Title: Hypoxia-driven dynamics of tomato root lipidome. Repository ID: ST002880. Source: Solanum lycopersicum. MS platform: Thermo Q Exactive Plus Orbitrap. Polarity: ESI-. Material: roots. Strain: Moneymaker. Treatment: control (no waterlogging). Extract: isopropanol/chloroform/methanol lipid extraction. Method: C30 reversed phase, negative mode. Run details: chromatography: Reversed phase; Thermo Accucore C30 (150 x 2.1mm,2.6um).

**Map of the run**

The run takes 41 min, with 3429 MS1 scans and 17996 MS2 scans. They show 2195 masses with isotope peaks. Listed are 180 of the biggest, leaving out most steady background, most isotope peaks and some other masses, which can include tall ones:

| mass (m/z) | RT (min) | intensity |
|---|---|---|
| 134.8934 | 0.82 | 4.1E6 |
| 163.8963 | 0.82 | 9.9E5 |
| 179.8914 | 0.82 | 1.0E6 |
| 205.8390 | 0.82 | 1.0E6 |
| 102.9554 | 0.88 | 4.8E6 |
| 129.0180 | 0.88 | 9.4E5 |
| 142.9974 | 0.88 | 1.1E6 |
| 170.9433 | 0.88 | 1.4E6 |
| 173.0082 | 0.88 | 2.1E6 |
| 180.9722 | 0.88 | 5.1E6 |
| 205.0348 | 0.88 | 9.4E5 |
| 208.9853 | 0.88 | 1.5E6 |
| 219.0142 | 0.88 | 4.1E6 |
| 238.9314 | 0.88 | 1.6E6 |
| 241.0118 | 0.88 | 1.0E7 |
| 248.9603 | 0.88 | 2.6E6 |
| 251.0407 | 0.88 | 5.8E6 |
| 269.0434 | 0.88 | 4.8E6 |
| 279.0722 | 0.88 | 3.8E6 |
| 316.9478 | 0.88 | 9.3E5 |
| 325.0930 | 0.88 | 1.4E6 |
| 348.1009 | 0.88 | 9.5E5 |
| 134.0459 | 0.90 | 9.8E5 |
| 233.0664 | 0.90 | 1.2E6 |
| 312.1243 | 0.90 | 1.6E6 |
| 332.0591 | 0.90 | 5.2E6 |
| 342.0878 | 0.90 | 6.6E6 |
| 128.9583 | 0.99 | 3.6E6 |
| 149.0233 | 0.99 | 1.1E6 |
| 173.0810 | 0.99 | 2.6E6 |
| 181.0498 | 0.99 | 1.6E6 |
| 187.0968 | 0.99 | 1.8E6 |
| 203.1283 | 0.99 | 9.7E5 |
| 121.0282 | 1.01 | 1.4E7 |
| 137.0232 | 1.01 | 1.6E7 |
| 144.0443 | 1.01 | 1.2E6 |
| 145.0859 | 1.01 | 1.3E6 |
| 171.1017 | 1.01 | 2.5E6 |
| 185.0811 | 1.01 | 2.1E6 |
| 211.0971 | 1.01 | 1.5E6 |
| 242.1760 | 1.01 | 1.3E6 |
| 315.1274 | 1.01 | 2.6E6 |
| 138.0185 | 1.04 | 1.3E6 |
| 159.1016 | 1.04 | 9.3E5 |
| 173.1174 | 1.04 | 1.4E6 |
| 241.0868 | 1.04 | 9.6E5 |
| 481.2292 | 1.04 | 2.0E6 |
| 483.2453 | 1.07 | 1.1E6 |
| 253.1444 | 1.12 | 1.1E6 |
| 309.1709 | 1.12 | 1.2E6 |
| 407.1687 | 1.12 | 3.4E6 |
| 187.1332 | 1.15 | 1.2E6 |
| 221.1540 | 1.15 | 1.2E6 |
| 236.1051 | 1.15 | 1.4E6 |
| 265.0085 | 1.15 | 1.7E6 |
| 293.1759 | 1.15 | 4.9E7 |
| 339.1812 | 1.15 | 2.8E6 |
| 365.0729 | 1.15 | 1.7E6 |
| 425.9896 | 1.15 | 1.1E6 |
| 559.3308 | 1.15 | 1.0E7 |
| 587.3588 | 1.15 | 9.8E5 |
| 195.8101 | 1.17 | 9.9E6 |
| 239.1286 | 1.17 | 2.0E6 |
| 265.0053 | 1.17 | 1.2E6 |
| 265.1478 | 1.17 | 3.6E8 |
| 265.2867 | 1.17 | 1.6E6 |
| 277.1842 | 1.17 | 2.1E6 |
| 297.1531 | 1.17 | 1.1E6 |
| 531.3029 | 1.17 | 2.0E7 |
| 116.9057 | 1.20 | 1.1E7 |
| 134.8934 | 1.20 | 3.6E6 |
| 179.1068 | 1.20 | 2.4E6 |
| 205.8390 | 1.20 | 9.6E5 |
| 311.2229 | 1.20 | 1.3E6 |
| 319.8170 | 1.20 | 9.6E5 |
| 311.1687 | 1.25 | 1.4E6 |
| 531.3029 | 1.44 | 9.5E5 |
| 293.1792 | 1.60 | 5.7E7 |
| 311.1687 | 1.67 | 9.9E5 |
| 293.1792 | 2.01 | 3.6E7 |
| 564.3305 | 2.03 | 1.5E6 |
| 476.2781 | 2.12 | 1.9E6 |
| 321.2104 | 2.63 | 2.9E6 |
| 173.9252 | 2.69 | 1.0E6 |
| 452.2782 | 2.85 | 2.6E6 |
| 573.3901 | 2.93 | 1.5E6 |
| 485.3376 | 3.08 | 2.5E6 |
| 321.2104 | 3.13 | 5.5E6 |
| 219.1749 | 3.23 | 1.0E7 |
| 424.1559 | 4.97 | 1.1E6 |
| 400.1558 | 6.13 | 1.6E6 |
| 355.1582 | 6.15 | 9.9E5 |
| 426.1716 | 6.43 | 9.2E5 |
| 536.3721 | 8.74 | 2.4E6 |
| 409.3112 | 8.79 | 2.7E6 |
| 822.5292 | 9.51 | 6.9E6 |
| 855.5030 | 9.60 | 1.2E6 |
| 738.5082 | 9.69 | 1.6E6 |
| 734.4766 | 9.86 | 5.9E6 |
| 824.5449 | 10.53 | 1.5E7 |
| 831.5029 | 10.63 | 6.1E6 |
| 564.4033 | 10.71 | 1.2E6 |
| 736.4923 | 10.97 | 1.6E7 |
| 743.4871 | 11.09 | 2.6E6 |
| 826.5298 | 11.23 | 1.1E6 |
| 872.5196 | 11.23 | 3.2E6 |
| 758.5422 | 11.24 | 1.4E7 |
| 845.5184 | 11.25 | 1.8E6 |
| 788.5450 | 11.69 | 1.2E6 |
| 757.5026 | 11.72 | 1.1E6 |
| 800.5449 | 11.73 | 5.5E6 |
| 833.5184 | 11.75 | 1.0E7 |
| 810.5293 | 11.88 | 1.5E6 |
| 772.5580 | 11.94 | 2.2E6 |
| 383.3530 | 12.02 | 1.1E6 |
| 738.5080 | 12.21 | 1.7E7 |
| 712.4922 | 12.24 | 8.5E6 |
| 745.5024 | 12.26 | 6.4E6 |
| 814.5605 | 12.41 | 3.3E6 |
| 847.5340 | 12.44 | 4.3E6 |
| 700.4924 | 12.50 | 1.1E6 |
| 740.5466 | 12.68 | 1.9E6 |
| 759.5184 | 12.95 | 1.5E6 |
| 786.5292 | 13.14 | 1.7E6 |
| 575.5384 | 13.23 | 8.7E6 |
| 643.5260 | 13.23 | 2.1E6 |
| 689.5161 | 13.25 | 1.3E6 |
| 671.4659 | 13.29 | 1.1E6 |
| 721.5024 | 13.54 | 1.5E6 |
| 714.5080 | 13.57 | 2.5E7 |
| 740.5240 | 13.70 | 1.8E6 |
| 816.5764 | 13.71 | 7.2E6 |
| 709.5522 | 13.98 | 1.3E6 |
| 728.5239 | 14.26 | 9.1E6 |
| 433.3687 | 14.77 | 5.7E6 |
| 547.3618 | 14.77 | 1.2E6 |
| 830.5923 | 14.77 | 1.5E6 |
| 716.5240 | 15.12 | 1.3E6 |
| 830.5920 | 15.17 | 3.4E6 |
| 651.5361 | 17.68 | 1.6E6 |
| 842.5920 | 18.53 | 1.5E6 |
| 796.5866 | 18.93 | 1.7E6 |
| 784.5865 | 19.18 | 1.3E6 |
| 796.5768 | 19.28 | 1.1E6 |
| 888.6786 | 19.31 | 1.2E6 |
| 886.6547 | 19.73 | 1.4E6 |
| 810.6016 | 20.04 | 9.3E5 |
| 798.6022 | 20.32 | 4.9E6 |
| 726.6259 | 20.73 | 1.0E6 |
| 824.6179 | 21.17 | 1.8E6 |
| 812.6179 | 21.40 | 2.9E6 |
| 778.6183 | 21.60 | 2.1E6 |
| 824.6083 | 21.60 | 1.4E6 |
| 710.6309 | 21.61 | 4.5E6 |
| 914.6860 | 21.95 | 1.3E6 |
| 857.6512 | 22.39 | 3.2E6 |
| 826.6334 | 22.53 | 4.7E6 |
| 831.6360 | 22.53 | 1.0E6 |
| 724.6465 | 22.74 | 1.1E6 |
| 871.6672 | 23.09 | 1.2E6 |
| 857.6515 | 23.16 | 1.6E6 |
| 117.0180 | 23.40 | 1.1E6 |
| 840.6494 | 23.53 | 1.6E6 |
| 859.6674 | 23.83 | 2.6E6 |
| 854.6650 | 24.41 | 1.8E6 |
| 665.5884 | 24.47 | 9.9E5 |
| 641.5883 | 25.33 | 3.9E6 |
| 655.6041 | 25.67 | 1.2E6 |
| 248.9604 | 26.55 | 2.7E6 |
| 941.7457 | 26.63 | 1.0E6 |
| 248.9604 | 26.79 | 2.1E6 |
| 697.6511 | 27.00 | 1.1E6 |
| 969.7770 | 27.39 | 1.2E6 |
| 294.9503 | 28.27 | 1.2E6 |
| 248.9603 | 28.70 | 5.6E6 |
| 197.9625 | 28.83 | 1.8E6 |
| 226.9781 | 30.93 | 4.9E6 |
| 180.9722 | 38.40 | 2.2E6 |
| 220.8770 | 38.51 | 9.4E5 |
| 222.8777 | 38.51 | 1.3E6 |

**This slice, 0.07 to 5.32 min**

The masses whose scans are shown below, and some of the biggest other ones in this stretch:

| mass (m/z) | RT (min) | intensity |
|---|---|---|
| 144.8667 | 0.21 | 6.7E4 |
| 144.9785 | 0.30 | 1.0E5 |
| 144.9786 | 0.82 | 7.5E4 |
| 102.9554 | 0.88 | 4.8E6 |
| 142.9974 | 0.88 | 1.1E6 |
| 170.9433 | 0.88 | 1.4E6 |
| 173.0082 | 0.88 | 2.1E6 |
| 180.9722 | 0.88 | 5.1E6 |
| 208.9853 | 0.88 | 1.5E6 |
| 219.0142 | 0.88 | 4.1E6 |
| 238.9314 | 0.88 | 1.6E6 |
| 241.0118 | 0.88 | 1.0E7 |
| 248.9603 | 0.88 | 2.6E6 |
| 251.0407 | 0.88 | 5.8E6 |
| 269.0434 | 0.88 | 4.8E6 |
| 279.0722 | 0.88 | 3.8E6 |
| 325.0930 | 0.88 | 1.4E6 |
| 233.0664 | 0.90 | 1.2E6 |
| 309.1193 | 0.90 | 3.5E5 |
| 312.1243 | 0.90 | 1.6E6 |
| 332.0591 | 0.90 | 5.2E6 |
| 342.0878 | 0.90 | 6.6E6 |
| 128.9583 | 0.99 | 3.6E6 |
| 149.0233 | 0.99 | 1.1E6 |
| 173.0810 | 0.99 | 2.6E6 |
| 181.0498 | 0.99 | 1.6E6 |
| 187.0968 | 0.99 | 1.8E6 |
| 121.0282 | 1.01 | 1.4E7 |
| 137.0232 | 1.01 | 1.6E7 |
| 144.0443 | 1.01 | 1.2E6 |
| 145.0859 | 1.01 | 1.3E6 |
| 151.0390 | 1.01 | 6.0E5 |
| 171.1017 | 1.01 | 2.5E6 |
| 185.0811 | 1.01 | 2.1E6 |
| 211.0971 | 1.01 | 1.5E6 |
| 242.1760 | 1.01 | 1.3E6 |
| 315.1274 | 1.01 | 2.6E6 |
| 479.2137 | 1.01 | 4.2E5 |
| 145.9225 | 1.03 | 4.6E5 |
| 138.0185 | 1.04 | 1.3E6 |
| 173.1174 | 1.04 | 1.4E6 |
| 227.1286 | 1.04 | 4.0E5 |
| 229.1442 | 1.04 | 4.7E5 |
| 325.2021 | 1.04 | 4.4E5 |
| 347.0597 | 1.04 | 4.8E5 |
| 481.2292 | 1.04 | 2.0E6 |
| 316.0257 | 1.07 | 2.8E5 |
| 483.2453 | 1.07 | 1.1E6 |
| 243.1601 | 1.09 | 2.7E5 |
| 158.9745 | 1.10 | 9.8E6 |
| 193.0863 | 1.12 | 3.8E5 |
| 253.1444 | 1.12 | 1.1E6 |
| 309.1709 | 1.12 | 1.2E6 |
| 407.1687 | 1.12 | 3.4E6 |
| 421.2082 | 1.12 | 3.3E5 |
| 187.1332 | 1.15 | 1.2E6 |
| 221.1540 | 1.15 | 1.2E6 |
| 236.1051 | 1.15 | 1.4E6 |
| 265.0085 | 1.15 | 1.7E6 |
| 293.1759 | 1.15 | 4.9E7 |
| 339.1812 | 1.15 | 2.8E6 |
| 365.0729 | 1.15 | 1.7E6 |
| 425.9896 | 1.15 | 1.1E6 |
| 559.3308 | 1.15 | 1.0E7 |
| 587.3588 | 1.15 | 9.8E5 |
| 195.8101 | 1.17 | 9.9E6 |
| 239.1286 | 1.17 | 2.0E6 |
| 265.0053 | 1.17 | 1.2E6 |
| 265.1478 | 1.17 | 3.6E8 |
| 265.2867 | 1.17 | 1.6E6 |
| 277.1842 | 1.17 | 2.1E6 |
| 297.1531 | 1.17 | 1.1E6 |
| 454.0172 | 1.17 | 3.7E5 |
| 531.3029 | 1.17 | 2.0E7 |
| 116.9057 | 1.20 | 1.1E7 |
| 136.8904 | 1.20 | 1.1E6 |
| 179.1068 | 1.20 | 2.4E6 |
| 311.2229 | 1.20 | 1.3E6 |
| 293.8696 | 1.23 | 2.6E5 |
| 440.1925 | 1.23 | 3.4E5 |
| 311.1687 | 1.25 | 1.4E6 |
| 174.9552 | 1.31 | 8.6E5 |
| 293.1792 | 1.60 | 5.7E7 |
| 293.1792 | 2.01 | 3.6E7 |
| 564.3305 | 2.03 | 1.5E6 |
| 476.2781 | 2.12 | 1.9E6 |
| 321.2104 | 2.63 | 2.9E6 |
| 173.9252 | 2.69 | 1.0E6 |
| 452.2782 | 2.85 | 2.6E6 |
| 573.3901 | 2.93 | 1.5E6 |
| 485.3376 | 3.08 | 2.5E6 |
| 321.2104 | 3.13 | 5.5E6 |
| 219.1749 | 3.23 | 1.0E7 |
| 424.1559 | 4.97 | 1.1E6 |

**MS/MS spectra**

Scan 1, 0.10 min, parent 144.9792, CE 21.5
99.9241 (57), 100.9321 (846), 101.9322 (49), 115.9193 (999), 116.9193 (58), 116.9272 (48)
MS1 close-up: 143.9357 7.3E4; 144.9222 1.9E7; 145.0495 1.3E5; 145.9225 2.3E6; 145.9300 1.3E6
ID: Reads as inorganic or metal-containing ion. The spectrum may be mixed.

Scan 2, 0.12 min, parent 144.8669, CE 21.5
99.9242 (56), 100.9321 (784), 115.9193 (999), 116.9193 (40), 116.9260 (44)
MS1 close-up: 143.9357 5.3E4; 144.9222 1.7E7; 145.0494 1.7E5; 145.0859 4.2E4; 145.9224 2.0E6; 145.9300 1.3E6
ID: Reads as inorganic or metal-containing ion. The spectrum may be mixed.

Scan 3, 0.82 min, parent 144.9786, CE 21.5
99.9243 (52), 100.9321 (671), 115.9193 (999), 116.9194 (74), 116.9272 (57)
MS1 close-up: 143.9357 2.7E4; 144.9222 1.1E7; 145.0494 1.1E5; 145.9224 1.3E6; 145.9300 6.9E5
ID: Reads as inorganic or metal-containing ion. The spectrum may be mixed.

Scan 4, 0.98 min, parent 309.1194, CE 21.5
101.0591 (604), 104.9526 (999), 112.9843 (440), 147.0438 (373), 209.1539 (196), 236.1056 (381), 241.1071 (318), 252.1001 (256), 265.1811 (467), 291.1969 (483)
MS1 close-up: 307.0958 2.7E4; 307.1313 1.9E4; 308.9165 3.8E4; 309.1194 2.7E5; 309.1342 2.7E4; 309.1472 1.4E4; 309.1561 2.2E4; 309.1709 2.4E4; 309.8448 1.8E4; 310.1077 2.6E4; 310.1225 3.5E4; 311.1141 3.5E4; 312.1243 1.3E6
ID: Best ion formula, uncertain: C12H21O9-. This spectrum alone may not be enough to confirm it.

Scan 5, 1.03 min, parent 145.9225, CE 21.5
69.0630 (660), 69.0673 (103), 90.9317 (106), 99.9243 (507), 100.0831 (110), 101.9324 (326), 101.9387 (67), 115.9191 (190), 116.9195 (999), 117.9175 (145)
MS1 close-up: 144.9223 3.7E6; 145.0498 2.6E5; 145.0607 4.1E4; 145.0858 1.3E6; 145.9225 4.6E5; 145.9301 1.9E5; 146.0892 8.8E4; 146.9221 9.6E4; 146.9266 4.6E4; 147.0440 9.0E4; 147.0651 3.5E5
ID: Reads as inorganic or metal-containing ion.

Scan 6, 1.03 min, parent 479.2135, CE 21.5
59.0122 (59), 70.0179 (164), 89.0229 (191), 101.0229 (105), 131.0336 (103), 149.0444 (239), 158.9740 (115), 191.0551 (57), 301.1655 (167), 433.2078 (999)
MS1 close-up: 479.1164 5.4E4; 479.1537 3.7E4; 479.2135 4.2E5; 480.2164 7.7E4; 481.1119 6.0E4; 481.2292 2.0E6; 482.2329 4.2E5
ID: The ion is C21H35O12-.
Annotated peaks:
  433.2078 = C20H33O10- loss of CH2O2
  301.1655 = C15H25O6- loss of C6H10O6
  191.0551 = C7H11O6-

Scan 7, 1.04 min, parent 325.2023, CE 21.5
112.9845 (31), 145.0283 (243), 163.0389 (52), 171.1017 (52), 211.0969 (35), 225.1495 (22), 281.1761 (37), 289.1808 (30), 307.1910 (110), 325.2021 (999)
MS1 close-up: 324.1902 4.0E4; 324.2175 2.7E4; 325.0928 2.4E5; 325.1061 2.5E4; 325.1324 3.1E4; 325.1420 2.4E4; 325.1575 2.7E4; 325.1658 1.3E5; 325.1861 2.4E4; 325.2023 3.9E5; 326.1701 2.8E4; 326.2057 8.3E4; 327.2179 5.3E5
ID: Likely formula C18H30O5 ([M-H]-, ion C18H29O5-). The spectrum may be mixed.

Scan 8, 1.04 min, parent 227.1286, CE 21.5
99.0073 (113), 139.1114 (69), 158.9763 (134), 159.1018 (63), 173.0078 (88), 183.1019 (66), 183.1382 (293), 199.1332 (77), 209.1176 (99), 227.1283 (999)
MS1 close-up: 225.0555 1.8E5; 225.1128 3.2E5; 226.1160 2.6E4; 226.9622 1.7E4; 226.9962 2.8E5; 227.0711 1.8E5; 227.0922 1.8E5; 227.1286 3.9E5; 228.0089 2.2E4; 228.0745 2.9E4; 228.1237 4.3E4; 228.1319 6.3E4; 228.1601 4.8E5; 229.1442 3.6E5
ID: Best ion formula, uncertain: C12H19O4-. The spectrum may be mixed.

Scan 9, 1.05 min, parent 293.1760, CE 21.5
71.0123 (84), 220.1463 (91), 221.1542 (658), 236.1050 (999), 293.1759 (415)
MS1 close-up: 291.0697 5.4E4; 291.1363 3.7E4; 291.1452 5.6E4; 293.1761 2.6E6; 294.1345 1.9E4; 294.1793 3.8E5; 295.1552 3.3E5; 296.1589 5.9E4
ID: The ion is C17H25O4-.
Annotated peaks:
  293.1759 = C17H25O4- precursor
  236.1050 = C13H16O4-•
  221.1542 = C14H21O2- loss of C3H4O2

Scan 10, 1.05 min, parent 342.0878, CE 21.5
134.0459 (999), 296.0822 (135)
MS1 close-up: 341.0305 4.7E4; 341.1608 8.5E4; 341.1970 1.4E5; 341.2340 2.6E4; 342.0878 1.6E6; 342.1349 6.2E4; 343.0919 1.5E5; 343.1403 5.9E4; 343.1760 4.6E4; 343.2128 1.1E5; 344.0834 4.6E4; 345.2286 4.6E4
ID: The ion is C12H16N5O5S-. Likely class: 5'-deoxyribonucleosides.
Annotated peaks:
  296.0822 = C11H14N5O3S- loss of CH2O2
  134.0459 = C4H8NO4-

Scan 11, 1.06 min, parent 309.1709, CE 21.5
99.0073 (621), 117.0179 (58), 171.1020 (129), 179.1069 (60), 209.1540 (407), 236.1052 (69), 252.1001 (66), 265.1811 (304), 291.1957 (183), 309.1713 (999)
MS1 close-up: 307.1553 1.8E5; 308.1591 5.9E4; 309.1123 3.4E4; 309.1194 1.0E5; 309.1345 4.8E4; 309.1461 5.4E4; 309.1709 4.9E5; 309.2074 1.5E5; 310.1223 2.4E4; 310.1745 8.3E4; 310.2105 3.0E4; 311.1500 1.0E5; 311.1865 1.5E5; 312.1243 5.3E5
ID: Likely formula C17H26O5 ([M-H]-, ion C17H25O5-).
Annotated peaks:
  309.1713 = C17H25O5- precursor
  265.1811 = C16H25O3- loss of CO2
  252.1001 = C13H16O5-•
  236.1052 = C13H16O4-•
  209.1540 = C13H21O2- loss of C4H4O3
  179.1069 = C11H15O2- loss of C6H10O3
  171.1020 = C9H15O3- loss of C8H10O2

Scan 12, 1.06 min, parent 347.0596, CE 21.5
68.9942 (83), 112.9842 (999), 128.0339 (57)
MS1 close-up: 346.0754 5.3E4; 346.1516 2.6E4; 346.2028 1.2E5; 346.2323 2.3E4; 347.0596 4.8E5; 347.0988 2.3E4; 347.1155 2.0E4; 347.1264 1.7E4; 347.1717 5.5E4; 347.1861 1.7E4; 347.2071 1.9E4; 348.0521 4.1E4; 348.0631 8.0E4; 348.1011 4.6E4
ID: Best ion formula, uncertain: C11H14F3O9-. This ion alone may not settle the call.

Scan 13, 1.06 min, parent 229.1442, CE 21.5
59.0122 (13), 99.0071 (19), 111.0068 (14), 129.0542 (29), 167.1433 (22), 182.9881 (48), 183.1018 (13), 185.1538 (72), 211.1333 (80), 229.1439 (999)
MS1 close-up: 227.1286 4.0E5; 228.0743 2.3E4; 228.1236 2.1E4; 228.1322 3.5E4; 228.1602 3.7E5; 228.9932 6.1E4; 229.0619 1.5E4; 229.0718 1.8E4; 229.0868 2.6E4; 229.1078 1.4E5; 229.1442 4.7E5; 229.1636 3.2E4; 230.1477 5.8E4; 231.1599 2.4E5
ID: Likely formula C12H22O4 ([M-H]-, ion C12H21O4-). Likely class: Fatty Acyls.
Annotated peaks:
  229.1439 = C12H21O4- precursor
  211.1333 = C12H19O3- loss of H2O
  185.1538 = C11H21O2- loss of CO2
  183.1018 = C10H15O3- loss of C2H6O
  167.1433 = C11H19O- loss of CH2O3

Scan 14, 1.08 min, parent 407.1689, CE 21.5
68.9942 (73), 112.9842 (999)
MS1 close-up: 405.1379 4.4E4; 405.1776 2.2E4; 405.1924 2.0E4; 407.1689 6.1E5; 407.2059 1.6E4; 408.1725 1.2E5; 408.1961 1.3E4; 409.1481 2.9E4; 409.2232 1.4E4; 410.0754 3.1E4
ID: Elutes with scan 9, and together they fit one molecule, C17H26O4, as [M-H]- there and [M+CF3COO]- here. So this ion is probably C19H26F3O6-.

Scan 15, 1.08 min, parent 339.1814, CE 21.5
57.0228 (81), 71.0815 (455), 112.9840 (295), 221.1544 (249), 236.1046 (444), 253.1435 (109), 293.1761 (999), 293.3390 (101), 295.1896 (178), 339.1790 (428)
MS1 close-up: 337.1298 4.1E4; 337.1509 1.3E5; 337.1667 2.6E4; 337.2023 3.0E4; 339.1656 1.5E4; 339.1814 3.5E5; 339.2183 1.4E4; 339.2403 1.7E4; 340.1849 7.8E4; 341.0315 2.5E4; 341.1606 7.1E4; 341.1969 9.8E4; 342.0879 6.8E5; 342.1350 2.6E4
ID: Elutes with scan 9, and the two masses fit one molecule, C17H26O4, as [M-H]- there and [M+HCOO]- here. So this ion is probably C18H27O6-.
Annotated peaks:
  339.1790 = C18H27O6- precursor
  293.1761 = C17H25O4- loss of CH2O2
  253.1435 = C14H21O4- loss of C4H6O2
  236.1046 = C13H16O4-•
  221.1544 = C14H21O2- loss of C4H6O4

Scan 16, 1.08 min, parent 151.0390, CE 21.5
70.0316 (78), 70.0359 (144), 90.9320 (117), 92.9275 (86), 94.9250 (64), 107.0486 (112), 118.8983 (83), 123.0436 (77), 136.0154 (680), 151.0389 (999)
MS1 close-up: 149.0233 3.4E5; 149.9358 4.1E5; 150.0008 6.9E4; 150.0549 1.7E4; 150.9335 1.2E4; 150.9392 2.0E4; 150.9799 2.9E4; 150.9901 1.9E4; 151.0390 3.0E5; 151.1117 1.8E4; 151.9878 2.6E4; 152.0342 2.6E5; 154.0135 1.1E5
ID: Losses from the precursor: CO to 123.0436, CO2 to 107.0486. No confident formula. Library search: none.

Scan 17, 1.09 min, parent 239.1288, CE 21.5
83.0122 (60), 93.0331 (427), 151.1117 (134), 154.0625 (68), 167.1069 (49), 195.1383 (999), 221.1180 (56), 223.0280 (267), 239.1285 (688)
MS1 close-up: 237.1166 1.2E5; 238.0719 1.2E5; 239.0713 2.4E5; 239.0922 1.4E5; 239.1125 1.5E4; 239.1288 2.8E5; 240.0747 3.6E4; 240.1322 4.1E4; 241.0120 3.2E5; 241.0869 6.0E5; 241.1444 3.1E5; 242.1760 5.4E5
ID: Likely formula C13H20O4 ([M-H]-, ion C13H19O4-). This scan alone may not settle the call. The spectrum may be mixed.
Annotated peaks:
  239.1285 = C13H19O4- precursor
  221.1180 = C13H17O3- loss of H2O
  195.1383 = C12H19O2- loss of CO2
  167.1069 = C10H15O2- loss of C3H4O2

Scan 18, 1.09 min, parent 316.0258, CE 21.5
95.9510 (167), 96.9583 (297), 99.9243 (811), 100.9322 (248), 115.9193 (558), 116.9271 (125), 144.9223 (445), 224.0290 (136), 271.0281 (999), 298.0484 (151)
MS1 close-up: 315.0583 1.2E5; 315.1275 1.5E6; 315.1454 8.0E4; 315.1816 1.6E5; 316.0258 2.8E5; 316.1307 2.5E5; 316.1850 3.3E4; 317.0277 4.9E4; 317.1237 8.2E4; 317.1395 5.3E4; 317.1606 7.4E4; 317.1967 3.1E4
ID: Reads as inorganic or metal-containing ion. The spectrum may be mixed.

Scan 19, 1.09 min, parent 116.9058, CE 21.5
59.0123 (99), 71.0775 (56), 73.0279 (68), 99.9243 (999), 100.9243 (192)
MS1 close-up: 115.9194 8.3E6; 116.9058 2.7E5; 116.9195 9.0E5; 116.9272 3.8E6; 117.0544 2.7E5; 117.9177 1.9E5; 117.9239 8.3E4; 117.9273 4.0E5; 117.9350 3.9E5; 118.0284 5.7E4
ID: Reads as inorganic or metal-containing ion. This scan alone may not settle the call. The spectrum may be mixed.

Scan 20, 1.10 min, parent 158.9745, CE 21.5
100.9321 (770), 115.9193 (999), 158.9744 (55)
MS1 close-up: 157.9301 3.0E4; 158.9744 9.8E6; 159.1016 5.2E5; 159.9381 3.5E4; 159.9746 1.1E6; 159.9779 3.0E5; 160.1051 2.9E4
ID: Reads as inorganic or metal-containing ion.

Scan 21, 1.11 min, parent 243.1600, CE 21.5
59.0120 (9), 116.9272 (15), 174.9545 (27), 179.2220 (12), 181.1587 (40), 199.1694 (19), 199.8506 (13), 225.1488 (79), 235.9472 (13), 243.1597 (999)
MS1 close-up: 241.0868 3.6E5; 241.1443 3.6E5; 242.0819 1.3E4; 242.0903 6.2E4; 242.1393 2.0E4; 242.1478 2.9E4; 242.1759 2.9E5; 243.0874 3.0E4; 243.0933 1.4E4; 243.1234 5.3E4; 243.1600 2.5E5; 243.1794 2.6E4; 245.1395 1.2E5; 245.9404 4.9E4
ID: Likely formula C13H24O4 ([M-H]-, ion C13H23O4-). Likely class: Fatty Acyls.
Annotated peaks:
  243.1597 = C13H23O4- precursor
  225.1488 = C13H21O3- loss of H2O
  199.1694 = C12H23O2- loss of CO2
  181.1587 = C12H21O- loss of CH2O3
Structure candidates for C13H24O4 [M-H]-, most likely first:
  3,3,7,7-tetramethylnonanedioic acid, CC(C)(CCCC(C)(C)CC(=O)O)CC(=O)O 0.09
  Brassylic acid, O=C(O)CCCCCCCCCCCC(=O)O 0.04
  4,4,6,6-tetramethylnonanedioic acid, CC(C)(CCC(=O)O)CC(C)(C)CCC(=O)O 0.03
  other 0.84

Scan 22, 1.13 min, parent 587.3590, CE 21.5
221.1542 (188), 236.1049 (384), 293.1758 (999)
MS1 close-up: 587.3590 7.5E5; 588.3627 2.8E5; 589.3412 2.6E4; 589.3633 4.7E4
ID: Appears at about the same time as scan 9, and the two masses fit one molecule, C17H26O4, as [M-H]- there and [2M-H]- here. So this ion is probably C34H51O8-.
Annotated peaks:
  293.1758 = C17H25O4-
  236.1049 = C13H16O4-•
  221.1542 = C14H21O2-

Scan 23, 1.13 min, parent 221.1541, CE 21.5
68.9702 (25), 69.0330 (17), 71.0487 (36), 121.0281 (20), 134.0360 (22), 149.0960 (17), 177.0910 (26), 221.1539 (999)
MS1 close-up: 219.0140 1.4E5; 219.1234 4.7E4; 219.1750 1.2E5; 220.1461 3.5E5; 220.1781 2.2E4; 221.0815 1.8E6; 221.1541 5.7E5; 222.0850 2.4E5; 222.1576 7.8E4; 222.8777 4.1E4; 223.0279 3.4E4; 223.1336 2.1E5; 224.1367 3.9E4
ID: Comes out with scan 9, which has this ion among its fragments, so it may be a piece formed before the scan. Going by this scan only: Best ion formula, uncertain: C14H21O2-. The spectrum may be mixed.

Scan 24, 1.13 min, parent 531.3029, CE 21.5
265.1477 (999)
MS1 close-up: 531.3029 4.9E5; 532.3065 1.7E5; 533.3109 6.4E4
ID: The ion is C24H51O8S2-. Likely class: Organic sulfuric acids and derivatives. This ion alone may not settle the call.
Annotated peaks:
  265.1477 = C12H25O4S-

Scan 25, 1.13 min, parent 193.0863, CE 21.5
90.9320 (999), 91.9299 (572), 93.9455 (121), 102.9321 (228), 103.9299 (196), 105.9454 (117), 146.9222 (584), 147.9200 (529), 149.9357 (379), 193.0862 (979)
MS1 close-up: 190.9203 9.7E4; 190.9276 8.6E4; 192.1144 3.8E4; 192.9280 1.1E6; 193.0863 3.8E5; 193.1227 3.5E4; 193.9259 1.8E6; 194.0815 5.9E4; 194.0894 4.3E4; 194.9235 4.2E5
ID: Reads as inorganic or metal-containing ion. The spectrum may be mixed.

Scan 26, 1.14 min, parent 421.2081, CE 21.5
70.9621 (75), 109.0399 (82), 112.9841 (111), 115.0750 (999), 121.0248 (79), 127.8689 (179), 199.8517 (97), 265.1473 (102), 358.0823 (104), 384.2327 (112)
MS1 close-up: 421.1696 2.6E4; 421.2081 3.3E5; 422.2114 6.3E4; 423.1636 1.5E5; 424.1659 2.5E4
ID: Best ion formula, uncertain: C19H33O10-. This scan alone may not settle the call.

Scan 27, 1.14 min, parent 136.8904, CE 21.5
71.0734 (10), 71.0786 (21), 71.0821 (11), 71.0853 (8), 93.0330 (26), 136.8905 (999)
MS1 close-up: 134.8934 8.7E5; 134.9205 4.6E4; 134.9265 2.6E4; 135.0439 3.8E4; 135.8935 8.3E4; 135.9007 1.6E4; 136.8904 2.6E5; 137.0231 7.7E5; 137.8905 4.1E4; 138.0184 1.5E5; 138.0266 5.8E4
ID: Reads as inorganic or metal-containing ion. This scan alone may not settle the call. The spectrum may be mixed.

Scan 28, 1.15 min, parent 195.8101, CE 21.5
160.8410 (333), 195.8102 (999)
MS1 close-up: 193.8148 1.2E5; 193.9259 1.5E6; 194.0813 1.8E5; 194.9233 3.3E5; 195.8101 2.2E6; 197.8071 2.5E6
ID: Reads as inorganic or metal-containing ion. This scan alone may not settle the call.

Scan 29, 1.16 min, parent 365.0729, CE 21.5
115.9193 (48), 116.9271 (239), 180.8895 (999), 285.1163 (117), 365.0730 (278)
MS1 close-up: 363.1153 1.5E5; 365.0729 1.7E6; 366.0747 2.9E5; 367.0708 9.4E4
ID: Reads as inorganic or metal-containing ion.

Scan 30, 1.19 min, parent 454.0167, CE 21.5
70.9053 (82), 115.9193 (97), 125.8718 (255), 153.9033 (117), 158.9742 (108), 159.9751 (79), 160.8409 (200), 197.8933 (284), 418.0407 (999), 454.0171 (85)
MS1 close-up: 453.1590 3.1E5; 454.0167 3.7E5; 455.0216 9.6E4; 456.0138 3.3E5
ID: Reads as inorganic or metal-containing ion.

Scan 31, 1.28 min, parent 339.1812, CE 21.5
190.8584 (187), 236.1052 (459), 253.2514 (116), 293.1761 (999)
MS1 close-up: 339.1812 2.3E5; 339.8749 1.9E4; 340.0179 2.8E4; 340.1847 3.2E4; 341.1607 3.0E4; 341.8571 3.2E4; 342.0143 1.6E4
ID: This mass peaks at the same time as that of scan 9, and the two masses fit one molecule, C17H26O4, as [M-H]- there and [M+HCOO]- here. The ion is then C18H27O6-.
Annotated peaks:
  293.1761 = C17H25O4- loss of CH2O2
  236.1052 = C13H16O4-•

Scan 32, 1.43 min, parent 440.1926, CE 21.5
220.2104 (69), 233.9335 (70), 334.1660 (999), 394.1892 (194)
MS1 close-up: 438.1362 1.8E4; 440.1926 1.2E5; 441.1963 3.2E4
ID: The ion is C21H30NO9-.
Annotated peaks:
  334.1660 = C18H24NO5- loss of C3H6O4

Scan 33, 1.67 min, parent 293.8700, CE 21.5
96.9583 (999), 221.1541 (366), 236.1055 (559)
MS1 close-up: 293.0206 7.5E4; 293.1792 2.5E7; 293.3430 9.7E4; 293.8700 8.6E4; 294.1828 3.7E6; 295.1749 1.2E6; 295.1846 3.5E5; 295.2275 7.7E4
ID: Reads as inorganic or metal-containing ion. This scan alone may not settle the call. The spectrum may be mixed.

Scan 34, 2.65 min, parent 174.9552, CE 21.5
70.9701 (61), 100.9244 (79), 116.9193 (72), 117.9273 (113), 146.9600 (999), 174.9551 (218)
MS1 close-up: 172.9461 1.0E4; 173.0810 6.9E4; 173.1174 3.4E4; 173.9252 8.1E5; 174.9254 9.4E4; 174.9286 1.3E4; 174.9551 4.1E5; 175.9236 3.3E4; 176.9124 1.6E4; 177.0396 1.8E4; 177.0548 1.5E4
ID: Reads as inorganic or metal-containing ion.

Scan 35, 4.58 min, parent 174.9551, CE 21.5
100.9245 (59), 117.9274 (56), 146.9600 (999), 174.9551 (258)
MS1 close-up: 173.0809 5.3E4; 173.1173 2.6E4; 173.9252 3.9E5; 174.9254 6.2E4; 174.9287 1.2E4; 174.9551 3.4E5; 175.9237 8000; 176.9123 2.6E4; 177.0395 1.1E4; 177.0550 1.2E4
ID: Reads as inorganic or metal-containing ion.

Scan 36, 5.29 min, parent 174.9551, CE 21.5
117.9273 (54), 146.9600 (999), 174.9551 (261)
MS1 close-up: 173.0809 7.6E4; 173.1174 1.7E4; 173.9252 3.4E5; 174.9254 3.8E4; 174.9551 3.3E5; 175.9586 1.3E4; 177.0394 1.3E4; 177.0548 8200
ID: Reads as inorganic or metal-containing ion.

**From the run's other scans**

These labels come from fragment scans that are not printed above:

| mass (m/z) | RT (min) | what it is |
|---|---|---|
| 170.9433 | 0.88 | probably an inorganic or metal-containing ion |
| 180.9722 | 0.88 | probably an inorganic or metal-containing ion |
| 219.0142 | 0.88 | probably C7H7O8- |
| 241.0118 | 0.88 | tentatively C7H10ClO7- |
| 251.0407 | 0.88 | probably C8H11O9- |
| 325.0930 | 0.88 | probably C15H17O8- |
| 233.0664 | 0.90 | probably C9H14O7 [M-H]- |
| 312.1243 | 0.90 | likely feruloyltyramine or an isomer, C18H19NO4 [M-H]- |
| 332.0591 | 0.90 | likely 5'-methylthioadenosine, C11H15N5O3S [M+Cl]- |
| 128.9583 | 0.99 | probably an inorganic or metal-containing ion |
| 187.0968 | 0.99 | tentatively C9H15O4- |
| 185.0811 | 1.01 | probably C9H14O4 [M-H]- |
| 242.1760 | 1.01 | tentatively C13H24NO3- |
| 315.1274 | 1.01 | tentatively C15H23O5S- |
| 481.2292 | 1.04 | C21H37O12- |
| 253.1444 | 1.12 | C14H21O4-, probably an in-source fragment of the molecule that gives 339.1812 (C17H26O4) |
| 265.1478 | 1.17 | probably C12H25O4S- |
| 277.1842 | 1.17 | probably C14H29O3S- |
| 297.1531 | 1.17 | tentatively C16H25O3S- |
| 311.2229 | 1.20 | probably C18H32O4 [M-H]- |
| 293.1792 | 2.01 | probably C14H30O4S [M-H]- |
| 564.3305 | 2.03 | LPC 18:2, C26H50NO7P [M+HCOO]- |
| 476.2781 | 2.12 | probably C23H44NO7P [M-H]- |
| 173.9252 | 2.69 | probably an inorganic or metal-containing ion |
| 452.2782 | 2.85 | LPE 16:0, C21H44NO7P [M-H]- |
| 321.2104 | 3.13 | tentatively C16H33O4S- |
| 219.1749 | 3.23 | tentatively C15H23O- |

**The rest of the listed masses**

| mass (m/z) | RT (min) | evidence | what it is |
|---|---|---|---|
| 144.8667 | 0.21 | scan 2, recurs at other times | probably an inorganic or metal-containing ion (perhaps background, or a peak's tail) |
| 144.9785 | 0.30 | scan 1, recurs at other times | probably an inorganic or metal-containing ion (perhaps background, or a peak's tail) |
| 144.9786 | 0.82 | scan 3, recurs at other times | probably an inorganic or metal-containing ion (perhaps background, or a peak's tail) |
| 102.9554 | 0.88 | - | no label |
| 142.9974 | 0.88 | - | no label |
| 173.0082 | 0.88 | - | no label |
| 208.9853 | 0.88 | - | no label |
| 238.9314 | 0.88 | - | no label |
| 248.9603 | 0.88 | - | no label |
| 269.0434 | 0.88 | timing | probably [M+Cl]- of the molecule that gives 233.0664 (C9H14O7) |
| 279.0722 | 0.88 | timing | probably [M+HCOO]- of the molecule that gives 233.0664 (C9H14O7) |
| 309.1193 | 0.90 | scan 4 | tentatively C12H21O9- |
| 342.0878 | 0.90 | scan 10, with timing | probably [M+HCOO]- of the molecule that gives 332.0591 (likely 5'-methylthioadenosine) |
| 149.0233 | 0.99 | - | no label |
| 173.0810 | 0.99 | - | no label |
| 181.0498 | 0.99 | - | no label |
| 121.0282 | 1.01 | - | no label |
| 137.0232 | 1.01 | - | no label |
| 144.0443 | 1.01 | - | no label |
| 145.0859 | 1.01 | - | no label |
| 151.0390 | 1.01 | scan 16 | no label |
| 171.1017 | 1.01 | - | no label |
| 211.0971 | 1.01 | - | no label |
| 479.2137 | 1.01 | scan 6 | C21H35O12- |
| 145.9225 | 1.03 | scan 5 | probably an inorganic or metal-containing ion |
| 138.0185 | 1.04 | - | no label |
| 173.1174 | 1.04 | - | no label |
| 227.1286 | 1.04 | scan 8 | tentatively C12H19O4- (the spectrum may be mixed) |
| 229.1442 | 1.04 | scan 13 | probably C12H22O4 [M-H]- |
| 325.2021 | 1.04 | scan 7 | probably C18H30O5 [M-H]- (the spectrum may be mixed) |
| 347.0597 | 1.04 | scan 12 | tentatively C11H14F3O9- |
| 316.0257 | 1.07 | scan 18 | probably an inorganic or metal-containing ion |
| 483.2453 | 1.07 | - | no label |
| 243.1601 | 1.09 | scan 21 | probably C13H24O4 [M-H]- |
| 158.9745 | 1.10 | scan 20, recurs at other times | probably an inorganic or metal-containing ion (perhaps background, or a peak's tail) |
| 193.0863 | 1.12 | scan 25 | probably an inorganic or metal-containing ion |
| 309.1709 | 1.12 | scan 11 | probably C17H26O5 [M-H]- |
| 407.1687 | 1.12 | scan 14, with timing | probably C19H26F3O6-, though it may just be [M+HCOO+HCOONa]- of the molecule that gives 339.1812 (C17H26O4) |
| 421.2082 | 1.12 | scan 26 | tentatively C19H33O10- |
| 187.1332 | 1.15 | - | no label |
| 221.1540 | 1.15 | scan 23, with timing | C14H21O2-, probably an in-source fragment of the molecule that gives 339.1812 (C17H26O4) |
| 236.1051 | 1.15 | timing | probably an in-source fragment of the molecule that gives 339.1812 (C17H26O4) |
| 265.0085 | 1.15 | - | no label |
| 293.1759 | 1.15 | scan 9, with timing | probably [M-H]- of the molecule that gives 339.1812 (C17H26O4) |
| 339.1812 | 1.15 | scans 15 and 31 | C18H27O6-, which with 293.1759, 587.3588, 221.1540, 236.1051 and 253.1444 fits [M+HCOO]- of C17H26O4 |
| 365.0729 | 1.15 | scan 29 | probably an inorganic or metal-containing ion |
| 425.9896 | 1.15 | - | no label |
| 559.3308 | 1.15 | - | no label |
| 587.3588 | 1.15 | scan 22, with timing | probably [2M-H]- of the molecule that gives 339.1812 (C17H26O4) |
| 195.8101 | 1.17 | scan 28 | probably an inorganic or metal-containing ion |
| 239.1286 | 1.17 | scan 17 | probably C13H20O4 [M-H]- (the spectrum may be mixed) |
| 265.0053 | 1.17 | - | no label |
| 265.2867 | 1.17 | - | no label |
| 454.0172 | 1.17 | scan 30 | probably an inorganic or metal-containing ion |
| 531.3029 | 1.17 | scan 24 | probably C24H51O8S2- |
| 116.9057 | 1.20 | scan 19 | probably an inorganic or metal-containing ion |
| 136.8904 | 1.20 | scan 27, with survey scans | probably an isotope peak of 134.8934 |
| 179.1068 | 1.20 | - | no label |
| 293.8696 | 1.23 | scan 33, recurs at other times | probably an inorganic or metal-containing ion (perhaps background, or a peak's tail) |
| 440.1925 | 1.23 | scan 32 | C21H30NO9- |
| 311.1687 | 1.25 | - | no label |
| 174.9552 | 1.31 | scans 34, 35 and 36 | probably an inorganic or metal-containing ion |
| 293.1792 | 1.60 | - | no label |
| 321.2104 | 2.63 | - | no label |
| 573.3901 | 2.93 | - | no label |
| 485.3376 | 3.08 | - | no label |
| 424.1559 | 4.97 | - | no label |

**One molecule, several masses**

- At 0.90 min, 2 masses probably come from one molecule, likely 5'-methylthioadenosine (C11H15N5O3S): 332.0591 [M+Cl]- and 342.0878 [M+HCOO]-.
- At 0.90 min, 3 masses probably come from one molecule, C9H14O7: 233.0664 [M-H]-, 279.0722 [M+HCOO]- and 269.0434 [M+Cl]-.
- At 1.15 min, 6 masses probably come from one molecule, C17H26O4: 339.1812 [M+HCOO]-, 293.1759 [M-H]-, 587.3588 [2M-H]-, 221.1540 fragment, 236.1051 fragment and 253.1444 fragment.